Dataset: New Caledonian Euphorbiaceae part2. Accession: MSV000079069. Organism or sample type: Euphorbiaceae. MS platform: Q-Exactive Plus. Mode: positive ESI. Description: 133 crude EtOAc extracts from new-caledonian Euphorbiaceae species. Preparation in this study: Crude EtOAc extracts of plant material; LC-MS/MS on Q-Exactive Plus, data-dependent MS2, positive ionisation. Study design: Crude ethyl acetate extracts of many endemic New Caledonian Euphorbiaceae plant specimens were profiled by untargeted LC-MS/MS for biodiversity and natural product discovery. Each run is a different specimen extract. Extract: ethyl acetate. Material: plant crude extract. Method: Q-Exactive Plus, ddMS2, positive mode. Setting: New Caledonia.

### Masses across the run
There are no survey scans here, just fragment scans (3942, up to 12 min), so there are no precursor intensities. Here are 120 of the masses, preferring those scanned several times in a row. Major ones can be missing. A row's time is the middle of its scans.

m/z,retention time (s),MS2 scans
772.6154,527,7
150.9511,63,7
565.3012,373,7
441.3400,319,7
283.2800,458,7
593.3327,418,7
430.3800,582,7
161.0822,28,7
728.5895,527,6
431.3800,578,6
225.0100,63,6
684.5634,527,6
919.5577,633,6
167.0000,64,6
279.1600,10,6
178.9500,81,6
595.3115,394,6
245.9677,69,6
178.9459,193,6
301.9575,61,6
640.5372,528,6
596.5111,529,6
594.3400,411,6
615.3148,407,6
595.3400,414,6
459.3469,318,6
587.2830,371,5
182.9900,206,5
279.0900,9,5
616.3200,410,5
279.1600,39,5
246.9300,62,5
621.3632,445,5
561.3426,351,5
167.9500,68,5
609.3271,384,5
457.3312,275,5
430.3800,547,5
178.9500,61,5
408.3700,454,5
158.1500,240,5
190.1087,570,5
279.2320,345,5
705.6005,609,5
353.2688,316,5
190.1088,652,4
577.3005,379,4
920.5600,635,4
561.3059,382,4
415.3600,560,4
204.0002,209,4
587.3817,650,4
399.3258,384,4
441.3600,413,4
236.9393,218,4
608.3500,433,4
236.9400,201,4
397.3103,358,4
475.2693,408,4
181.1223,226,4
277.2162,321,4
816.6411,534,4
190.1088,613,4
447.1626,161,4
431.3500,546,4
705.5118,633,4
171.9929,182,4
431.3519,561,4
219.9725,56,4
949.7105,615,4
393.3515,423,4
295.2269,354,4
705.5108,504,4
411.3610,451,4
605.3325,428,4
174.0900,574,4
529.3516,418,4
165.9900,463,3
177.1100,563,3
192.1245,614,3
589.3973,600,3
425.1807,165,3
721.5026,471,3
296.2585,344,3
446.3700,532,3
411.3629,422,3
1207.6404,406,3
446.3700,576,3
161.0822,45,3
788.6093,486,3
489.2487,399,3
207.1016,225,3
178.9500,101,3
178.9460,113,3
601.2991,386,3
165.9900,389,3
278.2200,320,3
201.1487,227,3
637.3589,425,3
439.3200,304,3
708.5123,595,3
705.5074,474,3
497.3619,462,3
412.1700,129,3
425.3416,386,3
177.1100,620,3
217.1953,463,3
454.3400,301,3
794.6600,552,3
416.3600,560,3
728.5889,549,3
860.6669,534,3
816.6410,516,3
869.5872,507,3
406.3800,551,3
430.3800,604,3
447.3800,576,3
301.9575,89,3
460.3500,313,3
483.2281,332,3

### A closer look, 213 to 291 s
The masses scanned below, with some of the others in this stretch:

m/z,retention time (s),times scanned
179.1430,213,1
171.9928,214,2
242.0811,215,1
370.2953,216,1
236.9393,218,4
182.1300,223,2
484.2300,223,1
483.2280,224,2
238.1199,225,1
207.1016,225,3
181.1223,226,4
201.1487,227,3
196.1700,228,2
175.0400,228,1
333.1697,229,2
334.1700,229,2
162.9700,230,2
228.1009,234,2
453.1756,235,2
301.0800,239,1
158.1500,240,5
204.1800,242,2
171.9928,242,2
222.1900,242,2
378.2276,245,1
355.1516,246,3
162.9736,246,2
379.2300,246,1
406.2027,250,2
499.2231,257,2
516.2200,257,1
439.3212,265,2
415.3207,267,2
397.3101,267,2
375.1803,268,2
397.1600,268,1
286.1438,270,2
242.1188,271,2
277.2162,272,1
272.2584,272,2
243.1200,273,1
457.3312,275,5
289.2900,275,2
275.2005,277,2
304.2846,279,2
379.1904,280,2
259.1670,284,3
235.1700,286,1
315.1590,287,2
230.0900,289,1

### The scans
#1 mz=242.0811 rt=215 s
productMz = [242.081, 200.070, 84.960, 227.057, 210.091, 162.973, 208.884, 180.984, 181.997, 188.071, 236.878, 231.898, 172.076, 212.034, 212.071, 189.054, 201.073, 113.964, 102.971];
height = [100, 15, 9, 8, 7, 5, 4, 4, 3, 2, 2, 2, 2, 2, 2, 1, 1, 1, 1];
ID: No confident formula. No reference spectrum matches.

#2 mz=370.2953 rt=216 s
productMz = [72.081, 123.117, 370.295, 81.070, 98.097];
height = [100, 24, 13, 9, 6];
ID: C21H39NO4, seen as [M+H]+. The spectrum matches Methyl 1,2,2,6,6-pentamethyl-4-piperidinyl sebacate, COC(=O)CCCCCCCCC(=O)OC1CC(C)(C)N(C)C(C)(C)C1 (MSI level 2).
Assigned peaks: 72.081 = C4H10N+ | 81.070 = C6H9+ | 98.097 = C6H12N+ | 123.117 = C9H15+ | 370.295 = C21H40NO4+ precursor

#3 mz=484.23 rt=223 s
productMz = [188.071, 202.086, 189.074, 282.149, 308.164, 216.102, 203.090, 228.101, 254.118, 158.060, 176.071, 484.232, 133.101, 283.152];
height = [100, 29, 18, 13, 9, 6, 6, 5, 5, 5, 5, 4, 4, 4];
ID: C30H31N2O4+; most likely C30H30N2O4 as [M+H]+. No structure assigned. What was isolated is the M+1 isotope of that ion. Confidence 0.75.

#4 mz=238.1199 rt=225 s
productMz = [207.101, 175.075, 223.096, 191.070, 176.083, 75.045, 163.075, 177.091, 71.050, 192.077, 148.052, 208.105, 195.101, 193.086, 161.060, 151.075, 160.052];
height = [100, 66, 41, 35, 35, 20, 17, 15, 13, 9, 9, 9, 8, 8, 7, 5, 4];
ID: By mass alone: 75.045 C3H7O2+, 71.050 C4H7O+. No confident formula. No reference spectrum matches.

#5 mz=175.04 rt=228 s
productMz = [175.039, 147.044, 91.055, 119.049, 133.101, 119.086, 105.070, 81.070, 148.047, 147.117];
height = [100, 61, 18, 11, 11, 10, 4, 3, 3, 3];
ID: No confident formula. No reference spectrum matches.

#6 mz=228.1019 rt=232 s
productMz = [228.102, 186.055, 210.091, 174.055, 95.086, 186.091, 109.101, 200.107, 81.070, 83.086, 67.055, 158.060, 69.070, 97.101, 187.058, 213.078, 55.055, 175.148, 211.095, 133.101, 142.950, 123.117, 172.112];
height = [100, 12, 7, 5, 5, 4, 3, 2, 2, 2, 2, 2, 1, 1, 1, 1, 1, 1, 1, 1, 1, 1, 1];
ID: Tentative: Flindersine (C14H13NO2, [M+H]+), CC1(C)C=Cc2c(O)nc3ccccc3c2O1, or a close isomer.
Assigned peaks: 158.060 = C10H8NO+ (loss of C4H6O) | 174.055 = C10H8NO2+ (loss of C4H6) | 186.055 = C11H8NO2+ (loss of C3H6) | 186.091 = C12H12NO+ (loss of C2H2O) | 200.107 = C13H14NO+ (loss of CO) | 210.091 = C14H12NO+ (loss of H2O) | 228.102 = C14H14NO2+ precursor

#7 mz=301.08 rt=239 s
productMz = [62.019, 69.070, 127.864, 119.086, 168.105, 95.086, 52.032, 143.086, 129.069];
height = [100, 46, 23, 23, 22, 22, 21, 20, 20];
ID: By mass alone: 143.086 C11H11+, 119.086 C9H11+, 95.086 C7H11+, 69.070 C5H9+. No confident formula. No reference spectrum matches.

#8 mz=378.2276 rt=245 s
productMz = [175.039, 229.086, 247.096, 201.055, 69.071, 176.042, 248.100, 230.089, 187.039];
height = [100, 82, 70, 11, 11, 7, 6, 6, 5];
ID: By mass alone: 69.071 C5H9+. No confident formula. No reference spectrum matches.

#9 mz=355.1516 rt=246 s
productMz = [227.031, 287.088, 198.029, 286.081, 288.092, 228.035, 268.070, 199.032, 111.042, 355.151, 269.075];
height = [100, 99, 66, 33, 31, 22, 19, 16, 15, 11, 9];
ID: No confident formula. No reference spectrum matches.

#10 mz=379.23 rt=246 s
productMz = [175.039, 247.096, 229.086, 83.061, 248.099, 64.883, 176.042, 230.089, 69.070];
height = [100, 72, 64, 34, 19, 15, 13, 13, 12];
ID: Ion formula probably C21H32NO5+. What was isolated is the M+1 isotope of that ion. Confidence 0.75.

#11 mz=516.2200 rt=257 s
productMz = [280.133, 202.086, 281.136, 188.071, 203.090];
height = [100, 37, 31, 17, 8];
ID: No confident formula. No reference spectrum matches.

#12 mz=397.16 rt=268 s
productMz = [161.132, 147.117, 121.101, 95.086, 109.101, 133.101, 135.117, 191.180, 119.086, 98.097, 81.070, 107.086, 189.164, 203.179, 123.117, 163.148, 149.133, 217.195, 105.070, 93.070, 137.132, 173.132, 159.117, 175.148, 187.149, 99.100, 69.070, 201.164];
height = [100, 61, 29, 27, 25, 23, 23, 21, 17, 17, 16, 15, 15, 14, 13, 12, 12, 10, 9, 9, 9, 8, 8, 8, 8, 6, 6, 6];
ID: By mass alone: 173.132 C13H17+, 161.132 C12H17+, 159.117 C12H15+, 149.133 C11H17+, 147.117 C11H15+, 137.132 C10H17+, 135.117 C10H15+, 133.101 C10H13+, 123.117 C9H15+, 121.101 C9H13+, 119.086 C9H11+, 109.101 C8H13+, 107.086 C8H11+, 105.070 C8H9+, 98.097 C6H12N+, 95.086 C7H11+, 93.070 C7H9+, 81.070 C6H9+, 69.070 C5H9+. No confident formula. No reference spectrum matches.

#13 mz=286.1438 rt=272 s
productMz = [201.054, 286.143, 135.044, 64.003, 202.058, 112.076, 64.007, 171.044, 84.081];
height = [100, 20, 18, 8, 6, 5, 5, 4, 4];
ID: [M+H]+, C17H19NO3, c12cc(C=CC=CC(=O)N3CCCCC3)ccc1OCO2, Piperine [level 2].
Assigned peaks: 84.081 = C5H10N+ tetrahydropyridinium (piperidine type) | 112.076 = C6H10NO+ (*C(=O)N1CCCCC1) | 135.044 = C8H7O2+ (loss of C9H13NO) | 171.044 = C11H7O2+ (loss of C6H13NO) | 201.054 = C12H9O3+ (*C(=O)C=CC=Cc1ccc2c(c1)OCO2) | 286.143 = C17H20NO3+ precursor

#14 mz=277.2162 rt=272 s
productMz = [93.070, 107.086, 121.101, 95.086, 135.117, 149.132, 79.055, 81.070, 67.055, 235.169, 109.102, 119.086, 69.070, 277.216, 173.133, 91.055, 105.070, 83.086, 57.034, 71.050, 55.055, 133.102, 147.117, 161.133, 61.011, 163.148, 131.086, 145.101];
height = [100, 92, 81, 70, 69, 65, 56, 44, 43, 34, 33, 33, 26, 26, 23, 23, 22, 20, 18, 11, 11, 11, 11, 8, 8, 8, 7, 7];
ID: FA 18:3;O, C18H30O3, [M+H-H2O]+ (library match).
Assigned peaks: 55.055 = C4H7+ | 67.055 = C5H7+ | 69.070 = C5H9+ | 79.055 = C6H7+ (loss of C12H22O2) | 81.070 = C6H9+ (loss of C12H20O2) | 83.086 = C6H11+ (loss of C12H18O2) | 91.055 = C7H7+ (loss of C11H22O2) | 93.070 = C7H9+ (loss of C11H20O2) | 95.086 = C7H11+ (loss of C11H18O2) | 105.070 = C8H9+ (loss of C10H20O2) | 107.086 = C8H11+ (loss of C10H18O2) | 109.102 = C8H13+ (loss of C10H16O2) | 119.086 = C9H11+ (loss of C9H18O2) | 121.101 = C9H13+ (loss of C9H16O2) | 131.086 = C10H11+ (loss of C8H18O2) | 133.102 = C10H13+ (loss of C8H16O2) | 135.117 = C10H15+ (loss of C8H14O2) | 145.101 = C11H13+ (loss of C7H16O2) | 147.117 = C11H15+ (loss of C7H14O2) | 149.132 = C11H17+ (loss of C7H12O2) | 161.133 = C12H17+ (loss of C6H12O2) | 163.148 = C12H19+ (loss of C6H10O2) | 235.169 = C15H23O2+ (loss of C3H6) | 277.216 = C18H29O2+ precursor

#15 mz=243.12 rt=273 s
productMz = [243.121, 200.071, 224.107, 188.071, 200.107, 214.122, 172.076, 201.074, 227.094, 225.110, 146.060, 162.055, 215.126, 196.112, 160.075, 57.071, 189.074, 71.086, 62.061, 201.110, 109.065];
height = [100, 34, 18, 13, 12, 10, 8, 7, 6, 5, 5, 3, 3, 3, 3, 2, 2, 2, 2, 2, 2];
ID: By mass alone: 71.086 C5H11+, 57.071 C4H9+. No confident formula. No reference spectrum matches.

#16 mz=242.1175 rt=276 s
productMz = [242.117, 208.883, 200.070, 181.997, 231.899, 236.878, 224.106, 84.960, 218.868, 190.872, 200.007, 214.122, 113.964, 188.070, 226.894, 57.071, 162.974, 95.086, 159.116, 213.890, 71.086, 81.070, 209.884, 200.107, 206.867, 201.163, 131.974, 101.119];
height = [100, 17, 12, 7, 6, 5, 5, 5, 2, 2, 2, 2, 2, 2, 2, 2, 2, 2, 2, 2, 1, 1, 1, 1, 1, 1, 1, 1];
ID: By mass alone: 95.086 C7H11+, 81.070 C6H9+, 71.086 C5H11+, 57.071 C4H9+. No confident formula. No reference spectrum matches.

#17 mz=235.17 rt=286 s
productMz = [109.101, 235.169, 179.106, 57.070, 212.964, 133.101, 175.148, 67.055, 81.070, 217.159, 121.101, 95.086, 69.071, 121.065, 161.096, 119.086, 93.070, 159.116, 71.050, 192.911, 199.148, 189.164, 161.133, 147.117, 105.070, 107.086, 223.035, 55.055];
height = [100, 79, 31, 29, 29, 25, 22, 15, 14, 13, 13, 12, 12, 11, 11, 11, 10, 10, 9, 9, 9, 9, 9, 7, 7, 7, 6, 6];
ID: By mass alone: 161.133 C12H17+, 147.117 C11H15+, 133.101 C10H13+, 121.101 C9H13+, 121.065 C8H9O+, 119.086 C9H11+, 109.101 C8H13+, 107.086 C8H11+, 105.070 C8H9+, 95.086 C7H11+, 93.070 C7H9+, 81.070 C6H9+, 71.050 C4H7O+, 69.071 C5H9+, 67.055 C5H7+, 57.070 C4H9+, 55.055 C4H7+. No confident formula. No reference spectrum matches.

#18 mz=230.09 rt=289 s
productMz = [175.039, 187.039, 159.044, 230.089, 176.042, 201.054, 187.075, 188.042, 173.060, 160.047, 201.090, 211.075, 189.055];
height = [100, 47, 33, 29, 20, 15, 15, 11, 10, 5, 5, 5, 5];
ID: C14H13O3+; most likely C14H12O3 as [M+H]+. No structure assigned. What was isolated is the M+1 isotope of that ion. Confidence 0.79.

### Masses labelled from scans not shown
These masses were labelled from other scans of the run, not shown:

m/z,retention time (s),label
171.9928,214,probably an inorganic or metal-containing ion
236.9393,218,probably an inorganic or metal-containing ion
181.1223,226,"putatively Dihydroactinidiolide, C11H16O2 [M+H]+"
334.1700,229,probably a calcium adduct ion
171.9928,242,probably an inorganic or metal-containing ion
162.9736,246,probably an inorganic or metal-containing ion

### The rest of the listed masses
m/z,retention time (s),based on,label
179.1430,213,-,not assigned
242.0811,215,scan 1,not assigned
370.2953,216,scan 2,"putatively Methyl 1,2,2,6,6-pentamethyl-4-piperidinyl sebacate, C21H39NO4 [M+H]+, usually a lab contaminant"
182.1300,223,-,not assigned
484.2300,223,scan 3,perhaps an isotope peak of C30H31N2O4+
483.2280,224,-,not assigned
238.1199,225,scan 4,not assigned
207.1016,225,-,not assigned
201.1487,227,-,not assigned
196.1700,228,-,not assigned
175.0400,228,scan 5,not assigned
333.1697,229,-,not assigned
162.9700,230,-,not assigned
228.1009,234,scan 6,"tentatively Flindersine or an isomer, C14H13NO2 [M+H]+"
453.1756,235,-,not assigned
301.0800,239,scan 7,not assigned
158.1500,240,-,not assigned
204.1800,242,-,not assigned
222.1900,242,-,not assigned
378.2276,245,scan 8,not assigned
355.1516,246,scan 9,not assigned
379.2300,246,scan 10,perhaps an isotope peak of C21H32NO5+
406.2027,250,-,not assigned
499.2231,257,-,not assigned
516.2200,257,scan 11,not assigned
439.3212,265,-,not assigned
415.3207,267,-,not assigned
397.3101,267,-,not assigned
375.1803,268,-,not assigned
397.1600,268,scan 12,not assigned
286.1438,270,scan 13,"putatively Piperine, C17H19NO3 [M+H]+"
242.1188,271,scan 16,not assigned
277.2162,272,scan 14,"putatively FA 18:3;O, C18H30O3 [M+H-H2O]+"
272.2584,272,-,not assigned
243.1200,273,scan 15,not assigned
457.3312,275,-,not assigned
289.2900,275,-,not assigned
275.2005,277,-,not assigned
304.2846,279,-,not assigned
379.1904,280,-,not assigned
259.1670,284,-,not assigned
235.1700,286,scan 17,not assigned
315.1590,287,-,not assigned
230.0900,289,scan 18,perhaps an isotope peak of C14H13O3+